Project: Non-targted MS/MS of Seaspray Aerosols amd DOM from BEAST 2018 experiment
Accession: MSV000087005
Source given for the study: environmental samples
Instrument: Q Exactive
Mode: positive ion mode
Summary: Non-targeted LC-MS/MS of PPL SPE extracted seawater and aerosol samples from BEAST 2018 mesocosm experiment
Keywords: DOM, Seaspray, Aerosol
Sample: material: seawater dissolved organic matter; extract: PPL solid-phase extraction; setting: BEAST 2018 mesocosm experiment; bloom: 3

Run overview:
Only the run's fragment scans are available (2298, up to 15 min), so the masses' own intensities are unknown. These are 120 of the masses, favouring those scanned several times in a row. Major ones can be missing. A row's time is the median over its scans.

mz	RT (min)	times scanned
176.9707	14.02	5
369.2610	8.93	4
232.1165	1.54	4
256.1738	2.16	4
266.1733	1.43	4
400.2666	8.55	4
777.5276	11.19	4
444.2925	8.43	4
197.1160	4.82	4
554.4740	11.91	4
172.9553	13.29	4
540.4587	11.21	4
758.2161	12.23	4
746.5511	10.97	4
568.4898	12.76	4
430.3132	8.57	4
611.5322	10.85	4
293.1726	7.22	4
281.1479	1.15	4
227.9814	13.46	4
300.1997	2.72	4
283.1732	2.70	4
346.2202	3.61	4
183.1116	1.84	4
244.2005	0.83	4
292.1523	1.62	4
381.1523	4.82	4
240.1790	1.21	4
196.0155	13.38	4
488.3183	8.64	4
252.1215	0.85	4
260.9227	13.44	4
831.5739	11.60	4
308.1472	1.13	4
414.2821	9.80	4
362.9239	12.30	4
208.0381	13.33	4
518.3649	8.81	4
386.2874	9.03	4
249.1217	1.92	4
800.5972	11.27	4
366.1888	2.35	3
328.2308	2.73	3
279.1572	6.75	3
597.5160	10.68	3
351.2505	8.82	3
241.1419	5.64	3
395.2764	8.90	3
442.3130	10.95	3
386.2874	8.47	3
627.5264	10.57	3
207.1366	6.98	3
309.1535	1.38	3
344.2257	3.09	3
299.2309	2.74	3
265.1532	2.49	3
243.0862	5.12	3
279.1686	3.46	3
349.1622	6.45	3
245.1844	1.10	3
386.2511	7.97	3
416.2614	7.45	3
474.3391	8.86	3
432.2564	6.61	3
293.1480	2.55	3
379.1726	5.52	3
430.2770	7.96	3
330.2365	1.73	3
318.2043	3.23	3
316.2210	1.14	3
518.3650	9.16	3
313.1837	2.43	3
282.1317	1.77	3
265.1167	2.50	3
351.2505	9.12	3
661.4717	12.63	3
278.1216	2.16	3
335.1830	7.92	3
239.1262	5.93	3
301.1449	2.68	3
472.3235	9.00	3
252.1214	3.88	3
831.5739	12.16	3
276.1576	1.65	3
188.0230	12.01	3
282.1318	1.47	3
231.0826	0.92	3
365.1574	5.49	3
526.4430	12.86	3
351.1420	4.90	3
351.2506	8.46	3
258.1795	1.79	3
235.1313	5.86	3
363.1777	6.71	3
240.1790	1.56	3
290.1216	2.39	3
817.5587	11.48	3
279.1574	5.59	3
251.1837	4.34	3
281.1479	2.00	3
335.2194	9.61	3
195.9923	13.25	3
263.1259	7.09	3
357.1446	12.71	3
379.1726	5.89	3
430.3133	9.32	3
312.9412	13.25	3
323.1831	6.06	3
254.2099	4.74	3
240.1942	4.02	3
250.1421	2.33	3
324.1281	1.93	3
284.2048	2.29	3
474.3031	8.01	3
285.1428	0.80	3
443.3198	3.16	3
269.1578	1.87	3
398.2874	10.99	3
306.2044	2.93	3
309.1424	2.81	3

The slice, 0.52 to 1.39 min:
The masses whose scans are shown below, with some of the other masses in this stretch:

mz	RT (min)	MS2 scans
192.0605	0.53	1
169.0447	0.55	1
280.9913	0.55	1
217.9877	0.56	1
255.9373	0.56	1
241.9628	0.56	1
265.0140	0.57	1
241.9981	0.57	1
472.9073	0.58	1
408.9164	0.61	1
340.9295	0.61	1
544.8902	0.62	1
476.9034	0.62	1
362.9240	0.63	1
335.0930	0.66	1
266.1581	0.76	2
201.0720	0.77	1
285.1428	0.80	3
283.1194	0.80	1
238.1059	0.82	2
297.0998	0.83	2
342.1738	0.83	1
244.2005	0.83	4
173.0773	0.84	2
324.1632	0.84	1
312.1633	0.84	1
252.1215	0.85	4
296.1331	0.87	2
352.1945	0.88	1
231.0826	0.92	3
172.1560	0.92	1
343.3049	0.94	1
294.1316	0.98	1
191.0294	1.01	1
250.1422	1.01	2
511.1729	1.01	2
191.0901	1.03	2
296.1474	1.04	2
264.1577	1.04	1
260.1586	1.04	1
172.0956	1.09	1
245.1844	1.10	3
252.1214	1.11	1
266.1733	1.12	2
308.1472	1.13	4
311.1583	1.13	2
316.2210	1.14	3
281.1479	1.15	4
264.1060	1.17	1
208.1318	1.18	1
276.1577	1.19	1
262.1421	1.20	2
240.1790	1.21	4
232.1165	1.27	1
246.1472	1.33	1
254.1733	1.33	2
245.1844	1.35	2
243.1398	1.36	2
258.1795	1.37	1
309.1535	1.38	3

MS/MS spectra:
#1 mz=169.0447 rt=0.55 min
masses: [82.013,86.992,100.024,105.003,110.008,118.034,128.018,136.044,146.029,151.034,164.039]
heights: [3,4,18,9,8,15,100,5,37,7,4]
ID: Likely magnesium adduct ion: MgC5H9N2O3+.

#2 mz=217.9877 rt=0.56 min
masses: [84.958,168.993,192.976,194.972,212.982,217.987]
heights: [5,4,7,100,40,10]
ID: Likely inorganic or metal-containing ion.

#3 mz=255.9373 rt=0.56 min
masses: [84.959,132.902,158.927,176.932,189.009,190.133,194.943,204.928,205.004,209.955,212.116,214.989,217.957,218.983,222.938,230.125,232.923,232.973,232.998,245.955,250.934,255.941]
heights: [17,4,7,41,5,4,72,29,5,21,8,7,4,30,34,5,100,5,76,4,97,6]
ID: Likely inorganic or metal-containing ion.

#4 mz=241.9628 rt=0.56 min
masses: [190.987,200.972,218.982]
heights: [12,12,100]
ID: Likely inorganic or metal-containing ion.

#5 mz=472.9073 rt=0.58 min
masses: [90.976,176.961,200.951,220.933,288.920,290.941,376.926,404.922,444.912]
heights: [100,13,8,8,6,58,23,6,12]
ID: Likely inorganic or metal-containing ion.

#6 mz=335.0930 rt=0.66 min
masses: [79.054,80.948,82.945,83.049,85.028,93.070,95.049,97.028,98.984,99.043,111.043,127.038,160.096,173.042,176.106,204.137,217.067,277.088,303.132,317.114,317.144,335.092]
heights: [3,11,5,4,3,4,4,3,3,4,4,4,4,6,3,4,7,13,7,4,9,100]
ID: Precursor loses C6H10O5 to 173.042. Low-mass fragments fit 127.038 C6H7O3+, 111.043 C6H7O2+, 99.043 C5H7O2+, 97.028 C5H5O2+, 95.049 C6H7O+, 85.028 C4H5O2+, 83.049 C5H7O+, 79.054 C6H7+. Formula: undetermined. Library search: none.

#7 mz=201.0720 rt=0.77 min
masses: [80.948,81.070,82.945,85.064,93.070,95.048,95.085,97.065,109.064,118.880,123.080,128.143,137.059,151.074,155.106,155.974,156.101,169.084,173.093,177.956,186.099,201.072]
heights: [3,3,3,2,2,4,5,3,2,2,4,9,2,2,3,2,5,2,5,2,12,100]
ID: Best ion formula, uncertain: C7H14NaO5+. The call may need more than this one scan.

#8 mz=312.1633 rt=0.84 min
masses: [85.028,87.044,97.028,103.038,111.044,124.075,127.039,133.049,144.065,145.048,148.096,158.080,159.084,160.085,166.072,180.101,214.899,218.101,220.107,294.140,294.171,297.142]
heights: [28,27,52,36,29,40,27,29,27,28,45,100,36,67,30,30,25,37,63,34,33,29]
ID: Low-mass fragments fit 158.080 C7H12NO3+, 148.096 C6H14NO3+, 144.065 C6H10NO3+, 124.075 C7H10NO+, 111.044 C6H7O2+, 103.038 C4H7O3+, 97.028 C5H5O2+, 87.044 C4H7O2+, 85.028 C4H5O2+. Formula: undetermined. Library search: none.

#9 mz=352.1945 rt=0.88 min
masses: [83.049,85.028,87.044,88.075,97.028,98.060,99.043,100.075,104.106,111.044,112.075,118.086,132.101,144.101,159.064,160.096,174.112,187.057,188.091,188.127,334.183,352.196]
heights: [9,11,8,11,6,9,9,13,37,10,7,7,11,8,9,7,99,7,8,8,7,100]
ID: Composition C15H30NO8+; not identified further.
Assigned peaks:
352.196 C15H30NO8+ (precursor)
334.183 C15H28NO7+ (loss of H2O)
188.127 C9H18NO3+ (loss of C6H12O5)
188.091 C8H14NO4+ (loss of C7H16O4)
174.112 C8H16NO3+ (loss of C7H14O5)
160.096 C7H14NO3+ (loss of C8H16O5)
159.064 C7H11O4+ (loss of C8H19NO4)
144.101 C7H14NO2+
132.101 C6H14NO2+
118.086 C5H12NO2+
112.075 C6H10NO+
111.044 C6H7O2+
104.106 C5H14NO+
100.075 C5H10NO+
99.043 C5H7O2+
98.060 C5H8NO+
97.028 C5H5O2+
88.075 C4H10NO+
87.044 C4H7O2+
85.028 C4H5O2+
83.049 C5H7O+

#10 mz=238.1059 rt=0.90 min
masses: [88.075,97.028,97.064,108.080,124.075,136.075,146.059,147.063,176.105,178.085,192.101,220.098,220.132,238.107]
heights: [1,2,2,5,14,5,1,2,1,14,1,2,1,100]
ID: Composition C12H16NO4+; not identified further.
Assigned peaks:
238.107 C12H16NO4+ (precursor)
192.101 C11H14NO2+ (loss of CH2O2)
178.085 C10H12NO2+ (loss of C2H4O2)
176.105 C11H14NO+ (loss of CH2O3)
146.059 C9H8NO+ (loss of C3H8O3)
136.075 C8H10NO+ (loss of C4H6O3)
124.075 C7H10NO+ (loss of C5H6O3)
108.080 C7H10N+ (loss of C5H6O4)
97.064 C6H9O+ (loss of C6H7NO3)
97.028 C5H5O2+ (loss of C7H11NO2)
88.075 C4H10NO+ (loss of C8H6O3)

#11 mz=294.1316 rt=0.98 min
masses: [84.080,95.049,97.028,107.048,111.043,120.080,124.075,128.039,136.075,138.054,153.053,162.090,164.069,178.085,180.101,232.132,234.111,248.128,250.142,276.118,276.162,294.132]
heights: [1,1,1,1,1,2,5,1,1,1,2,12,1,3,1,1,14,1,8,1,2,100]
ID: Composition C15H20NO5+; not identified further.
Assigned peaks:
294.132 C15H20NO5+ (precursor)
250.142 C14H20NO3+ (loss of CO2)
234.111 C13H16NO3+ (loss of C2H4O2)
232.132 C14H18NO2+ (loss of CH2O3)
180.101 C10H14NO2+ (loss of C5H6O3)
178.085 C10H12NO2+ (loss of C5H8O3)
164.069 C9H10NO2+ (loss of C6H10O3)
162.090 C10H12NO+ (loss of C5H8O4)
153.053 C8H9O3+ (loss of C7H11NO2)
138.054 C7H8NO2+ (loss of C8H12O3)
136.075 C8H10NO+ (loss of C7H10O4)
124.075 C7H10NO+ (loss of C8H10O4)
120.080 C8H10N+ (loss of C7H10O5)
111.043 C6H7O2+ (loss of C9H13NO3)
107.048 C7H7O+ (loss of C8H13NO4)
97.028 C5H5O2+ (loss of C10H15NO3)
95.049 C6H7O+ (loss of C9H13NO4)
84.080 C5H10N+

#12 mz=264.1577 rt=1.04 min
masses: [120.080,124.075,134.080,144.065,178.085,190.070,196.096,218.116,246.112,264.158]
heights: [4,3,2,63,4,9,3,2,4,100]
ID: Composition C15H22NO3+; not identified further.
Assigned peaks:
264.158 C15H22NO3+ (precursor)
196.096 C10H14NO3+ (loss of C5H8)
178.085 C10H12NO2+ (loss of C5H10O)
144.065 C6H10NO3+ (loss of C9H12)
124.075 C7H10NO+ (loss of C8H12O2)
120.080 C8H10N+ (loss of C7H12O3)

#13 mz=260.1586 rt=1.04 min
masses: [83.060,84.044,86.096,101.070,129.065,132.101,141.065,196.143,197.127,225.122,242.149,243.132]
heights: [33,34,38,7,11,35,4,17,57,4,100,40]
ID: C11H22N3O4+; most likely C11H21N3O4 as [M+H]+. No structure assigned. Class: Carboxylic acids and derivatives.
Candidates for C11H21N3O4 [M+H]+, with the chance of each:
Gln-Ile, CCC(C)C(NC(=O)C(N)CCC(N)=O)C(=O)O: 0.10
Gln-Leu, CC(C)CC(NC(=O)C(N)CCC(N)=O)C(=O)O: 0.06
something else: 0.84
Assigned peaks:
243.132 C11H19N2O4+ (loss of NH3)
242.149 C11H20N3O3+ (loss of H2O)
197.127 C10H17N2O2+ (loss of CH5NO2)
196.143 C10H18N3O+ (loss of CH2O2 + H2O)
132.101 C6H14NO2+ (loss of C5H8N2O2)
129.065 C5H9N2O2+ (loss of C6H13NO2)
101.070 C4H9N2O+ (loss of C7H13NO3)
86.096 C5H12N+ (loss of C6H10N2O4)
84.044 C4H6NO+ (loss of C7H16N2O3)
83.060 C4H7N2+ (loss of C7H15NO4)

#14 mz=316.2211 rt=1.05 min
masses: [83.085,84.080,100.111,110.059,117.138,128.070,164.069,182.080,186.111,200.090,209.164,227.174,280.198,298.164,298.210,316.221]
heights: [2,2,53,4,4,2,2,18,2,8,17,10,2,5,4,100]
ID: Best ion formula, uncertain: C15H30N3O4+.
Assigned peaks:
316.221 C15H30N3O4+ (precursor)
298.210 C15H28N3O3+ (loss of H2O)
227.174 C12H23N2O2+ (loss of C3H7NO2)
209.164 C12H21N2O+ (loss of C3H9NO3)
200.090 C9H14NO4+ (loss of C6H16N2)
117.138 C6H17N2+ (loss of C9H13NO4)
110.059 C6H8NO+
100.111 C6H14N+
83.085 C6H11+

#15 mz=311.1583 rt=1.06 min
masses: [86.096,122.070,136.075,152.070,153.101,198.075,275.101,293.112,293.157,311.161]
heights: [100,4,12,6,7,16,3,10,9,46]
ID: C15H23N2O5+; most likely C15H22N2O5 as [M+H]+. No structure assigned. Class: Carboxylic acids and derivatives.
Candidates for C15H22N2O5 [M+H]+, with the chance of each:
CC(C)CC(N)C(=O)NC(Cc1ccc(O)c(O)c1)C(=O)O: 0.12
CCC(C)C(N)C(=O)NC(Cc1ccc(O)c(O)c1)C(=O)O (in silico): 0.05
something else: 0.83
Assigned peaks:
311.161 C15H23N2O5+ (precursor)
198.075 C9H12NO4+ (loss of C6H11NO)
153.101 C8H13N2O+ (loss of C7H10O4)
152.070 C8H10NO2+ (loss of C7H13NO3)
136.075 C8H10NO+ (loss of C7H13NO4)
86.096 C5H12N+

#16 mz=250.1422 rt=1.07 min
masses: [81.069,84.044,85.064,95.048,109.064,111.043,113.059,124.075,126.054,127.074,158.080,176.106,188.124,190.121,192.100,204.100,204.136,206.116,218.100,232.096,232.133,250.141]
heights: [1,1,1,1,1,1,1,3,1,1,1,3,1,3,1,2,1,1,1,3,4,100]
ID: Composition C14H20NO3+; not identified further.
Assigned peaks:
250.141 C14H20NO3+ (precursor)
232.133 C14H18NO2+ (loss of H2O)
206.116 C12H16NO2+ (loss of C2H4O)
204.136 C13H18NO+ (loss of CH2O2)
204.100 C12H14NO2+ (loss of C2H6O)
192.100 C11H14NO2+ (loss of C3H6O)
190.121 C12H16NO+ (loss of C2H4O2)
176.106 C11H14NO+ (loss of C3H6O2)
158.080 C7H12NO3+ (loss of C7H8)
127.074 C7H11O2+ (loss of C7H9NO)
126.054 C6H8NO2+ (loss of C8H12O)
124.075 C7H10NO+ (loss of C7H10O2)
113.059 C6H9O2+ (loss of C8H11NO)
111.043 C6H7O2+ (loss of C8H13NO)
109.064 C7H9O+ (loss of C7H11NO2)
95.048 C6H7O+ (loss of C8H13NO2)
85.064 C5H9O+ (loss of C9H11NO2)
84.044 C4H6NO+ (loss of C10H14O2)
81.069 C6H9+ (loss of C8H11NO3)

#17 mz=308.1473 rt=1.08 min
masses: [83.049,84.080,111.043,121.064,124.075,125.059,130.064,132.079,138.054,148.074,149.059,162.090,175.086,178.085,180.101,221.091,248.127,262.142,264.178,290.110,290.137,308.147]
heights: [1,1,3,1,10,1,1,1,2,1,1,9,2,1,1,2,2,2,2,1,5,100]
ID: Composition C16H22NO5+; not identified further.
Assigned peaks:
308.147 C16H22NO5+ (precursor)
290.137 C16H20NO4+ (loss of H2O)
262.142 C15H20NO3+ (loss of CH2O2)
248.127 C14H18NO3+ (loss of C2H4O2)
180.101 C10H14NO2+ (loss of C6H8O3)
178.085 C10H12NO2+ (loss of C6H10O3)
162.090 C10H12NO+ (loss of C6H10O4)
149.059 C9H9O2+ (loss of C7H13NO3)
148.074 C9H10NO+ (loss of C7H12O4)
138.054 C7H8NO2+ (loss of C9H14O3)
132.079 C9H10N+ (loss of C7H12O5)
130.064 C9H8N+ (loss of C7H14O5)
125.059 C7H9O2+ (loss of C9H13NO3)
124.075 C7H10NO+ (loss of C9H12O4)
121.064 C8H9O+ (loss of C8H13NO4)
111.043 C6H7O2+ (loss of C10H15NO3)
84.080 C5H10N+
83.049 C5H7O+

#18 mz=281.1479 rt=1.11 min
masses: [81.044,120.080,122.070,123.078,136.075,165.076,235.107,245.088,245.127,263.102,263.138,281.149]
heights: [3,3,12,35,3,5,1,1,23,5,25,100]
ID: Composition C14H21N2O4+; not identified further.

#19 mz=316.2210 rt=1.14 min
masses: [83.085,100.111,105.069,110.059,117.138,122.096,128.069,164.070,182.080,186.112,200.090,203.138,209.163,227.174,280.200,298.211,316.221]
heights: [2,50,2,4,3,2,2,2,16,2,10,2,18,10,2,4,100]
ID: Best ion formula, uncertain: C15H30N3O4+.
Assigned peaks:
316.221 C15H30N3O4+ (precursor)
298.211 C15H28N3O3+ (loss of H2O)
227.174 C12H23N2O2+ (loss of C3H7NO2)
209.163 C12H21N2O+ (loss of C3H9NO3)
200.090 C9H14NO4+ (loss of C6H16N2)
164.070 C9H10NO2+
117.138 C6H17N2+ (loss of C9H13NO4)
110.059 C6H8NO+
100.111 C6H14N+
83.085 C6H11+

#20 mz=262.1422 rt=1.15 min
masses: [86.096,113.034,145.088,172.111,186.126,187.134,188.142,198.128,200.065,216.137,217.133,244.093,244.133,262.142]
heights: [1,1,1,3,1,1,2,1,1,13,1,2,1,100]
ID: Composition C15H20NO3+; not identified further.
Assigned peaks:
262.142 C15H20NO3+ (precursor)
216.137 C14H18NO+ (loss of CH2O2)
188.142 C13H18N+ (loss of C2H2O3)
186.126 C13H16N+ (loss of C2H4O3)
172.111 C12H14N+ (loss of C3H6O3)
86.096 C5H12N+ (loss of C10H8O3)

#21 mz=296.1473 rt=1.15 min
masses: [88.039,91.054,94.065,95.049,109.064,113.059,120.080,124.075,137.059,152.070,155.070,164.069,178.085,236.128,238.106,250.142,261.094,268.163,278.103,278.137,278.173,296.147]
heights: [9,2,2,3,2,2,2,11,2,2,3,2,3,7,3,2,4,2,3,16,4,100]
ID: Composition C15H22NO5+; not identified further.
Assigned peaks:
296.147 C15H22NO5+ (precursor)
278.137 C15H20NO4+ (loss of H2O)
250.142 C14H20NO3+ (loss of CH2O2)
238.106 C12H16NO4+ (loss of C3H6O)
178.085 C10H12NO2+ (loss of C5H10O3)
164.069 C9H10NO2+ (loss of C6H12O3)
155.070 C8H11O3+ (loss of C7H11NO2)
152.070 C8H10NO2+ (loss of C7H12O3)
137.059 C8H9O2+ (loss of C7H13NO3)
124.075 C7H10NO+ (loss of C8H12O4)
120.080 C8H10N+ (loss of C7H12O5)
113.059 C6H9O2+ (loss of C9H13NO3)
109.064 C7H9O+ (loss of C8H13NO4)
95.049 C6H7O+
94.065 C6H8N+
91.054 C7H7+
88.039 C3H6NO2+

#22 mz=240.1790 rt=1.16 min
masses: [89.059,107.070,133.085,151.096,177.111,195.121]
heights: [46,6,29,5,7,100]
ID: [M+NH4]+ of C10H22O5, probably 3,6,9,12-Tetraoxatetradecan-1-ol, CCOCCOCCOCCOCCO. Class: Organooxygen compounds.
Candidates for C10H22O5 [M+NH4]+, with the chance of each:
3,6,9,12-Tetraoxatetradecan-1-ol, CCOCCOCCOCCOCCO: 0.73
something else: 0.27
Assigned peaks:
195.121 C8H19O5+ (loss of C2H7N)
177.111 C8H17O4+
151.096 C6H15O4+ from *OCCOCCOCCO
107.070 C4H11O3+ from *OCCOCCO
89.059 C4H9O2+

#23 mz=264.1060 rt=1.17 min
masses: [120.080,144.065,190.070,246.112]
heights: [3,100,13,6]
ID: C10H18NO7+; most likely C10H17NO7 as [M+H]+. No structure assigned.
Candidates for C10H17NO7 [M+H]+, with the chance of each:
CC(O)C(NC(CCCC(=O)O)C(=O)O)C(=O)O: 0.10
2-acetamido-5-(2,3-dihydroxypropoxy)-5-oxopentanoic acid, CC(=O)NC(CCC(=O)OCC(O)CO)C(=O)O: 0.08
something else: 0.82
Assigned peaks:
190.070 C7H12NO5+ (loss of C3H6O2)
144.065 C6H10NO3+ (loss of C4H8O4)

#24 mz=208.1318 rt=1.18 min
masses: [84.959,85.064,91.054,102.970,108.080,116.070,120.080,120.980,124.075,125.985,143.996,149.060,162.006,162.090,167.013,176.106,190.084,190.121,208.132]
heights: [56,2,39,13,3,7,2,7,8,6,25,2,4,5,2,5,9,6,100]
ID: Composition C12H18NO2+; not identified further.

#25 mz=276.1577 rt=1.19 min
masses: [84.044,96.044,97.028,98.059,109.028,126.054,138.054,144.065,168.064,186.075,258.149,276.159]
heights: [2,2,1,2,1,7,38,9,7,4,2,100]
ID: Composition C16H22NO3+; not identified further.
Assigned peaks:
276.159 C16H22NO3+ (precursor)
168.064 C8H10NO3+ (loss of C8H12)
144.065 C6H10NO3+ (loss of C10H12)
138.054 C7H8NO2+ (loss of C9H14O)
126.054 C6H8NO2+ (loss of C10H14O)
98.059 C5H8NO+ (loss of C11H14O2)
96.044 C5H6NO+ (loss of C11H16O2)
84.044 C4H6NO+ (loss of C12H16O2)

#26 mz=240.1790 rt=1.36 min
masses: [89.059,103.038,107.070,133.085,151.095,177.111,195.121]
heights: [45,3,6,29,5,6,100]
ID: [M+NH4]+ of C10H22O5, probably 3,6,9,12-Tetraoxatetradecan-1-ol, CCOCCOCCOCCOCCO. Class: Organooxygen compounds.
Candidates for C10H22O5 [M+NH4]+, with the chance of each:
3,6,9,12-Tetraoxatetradecan-1-ol, CCOCCOCCOCCOCCO: 0.73
something else: 0.27
Assigned peaks:
195.121 C8H19O5+ (loss of C2H7N)
177.111 C8H17O4+
151.095 C6H15O4+ from *OCCOCCOCCO
107.070 C4H11O3+ from *OCCOCCO
89.059 C4H9O2+

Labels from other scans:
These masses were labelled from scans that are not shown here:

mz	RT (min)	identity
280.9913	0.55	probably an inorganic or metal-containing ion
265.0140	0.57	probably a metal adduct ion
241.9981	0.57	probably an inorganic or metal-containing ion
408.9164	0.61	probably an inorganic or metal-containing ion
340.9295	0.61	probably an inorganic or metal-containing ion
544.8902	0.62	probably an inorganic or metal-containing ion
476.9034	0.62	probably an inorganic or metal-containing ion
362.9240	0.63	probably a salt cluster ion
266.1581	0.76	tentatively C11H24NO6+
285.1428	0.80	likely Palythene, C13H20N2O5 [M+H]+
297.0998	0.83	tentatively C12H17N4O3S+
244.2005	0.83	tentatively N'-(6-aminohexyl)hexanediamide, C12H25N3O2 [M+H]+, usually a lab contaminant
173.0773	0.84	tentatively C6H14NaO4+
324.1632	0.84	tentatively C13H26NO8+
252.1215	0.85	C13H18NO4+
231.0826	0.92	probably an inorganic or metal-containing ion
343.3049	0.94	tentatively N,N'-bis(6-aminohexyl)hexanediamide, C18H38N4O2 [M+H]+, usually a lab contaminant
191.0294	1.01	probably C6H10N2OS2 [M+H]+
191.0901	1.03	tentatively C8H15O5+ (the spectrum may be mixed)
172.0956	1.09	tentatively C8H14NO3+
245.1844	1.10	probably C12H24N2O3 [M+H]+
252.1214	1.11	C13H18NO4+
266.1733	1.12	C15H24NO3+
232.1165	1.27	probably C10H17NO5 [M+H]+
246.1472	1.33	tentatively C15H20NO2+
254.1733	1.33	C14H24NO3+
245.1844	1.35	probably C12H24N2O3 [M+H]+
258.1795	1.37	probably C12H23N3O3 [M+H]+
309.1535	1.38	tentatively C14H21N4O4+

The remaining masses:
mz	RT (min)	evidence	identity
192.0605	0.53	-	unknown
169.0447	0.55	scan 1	probably a magnesium adduct ion
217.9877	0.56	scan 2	probably an inorganic or metal-containing ion
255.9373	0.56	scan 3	probably an inorganic or metal-containing ion
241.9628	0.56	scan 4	probably an inorganic or metal-containing ion
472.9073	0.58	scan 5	probably an inorganic or metal-containing ion
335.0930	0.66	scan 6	unknown
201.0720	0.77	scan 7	tentatively C7H14NaO5+
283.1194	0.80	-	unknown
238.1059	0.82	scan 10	C12H16NO4+
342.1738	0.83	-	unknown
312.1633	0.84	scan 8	unknown
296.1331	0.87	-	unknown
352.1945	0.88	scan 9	C15H30NO8+
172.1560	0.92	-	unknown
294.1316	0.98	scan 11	C15H20NO5+
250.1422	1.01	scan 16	C14H20NO3+
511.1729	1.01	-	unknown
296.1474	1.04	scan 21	C15H22NO5+
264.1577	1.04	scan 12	C15H22NO3+
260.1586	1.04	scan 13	probably C11H21N3O4 [M+H]+
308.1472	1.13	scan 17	C16H22NO5+
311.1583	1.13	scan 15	probably C15H22N2O5 [M+H]+
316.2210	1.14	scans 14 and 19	tentatively C15H30N3O4+
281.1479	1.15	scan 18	probably C14H21N2O4+
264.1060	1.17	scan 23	probably C10H17NO7 [M+H]+
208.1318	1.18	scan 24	probably C12H18NO2+
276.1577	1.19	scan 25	C16H22NO3+
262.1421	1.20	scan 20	C15H20NO3+
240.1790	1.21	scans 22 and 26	likely 3,6,9,12-Tetraoxatetradecan-1-ol, C10H22O5 [M+NH4]+, usually a lab contaminant
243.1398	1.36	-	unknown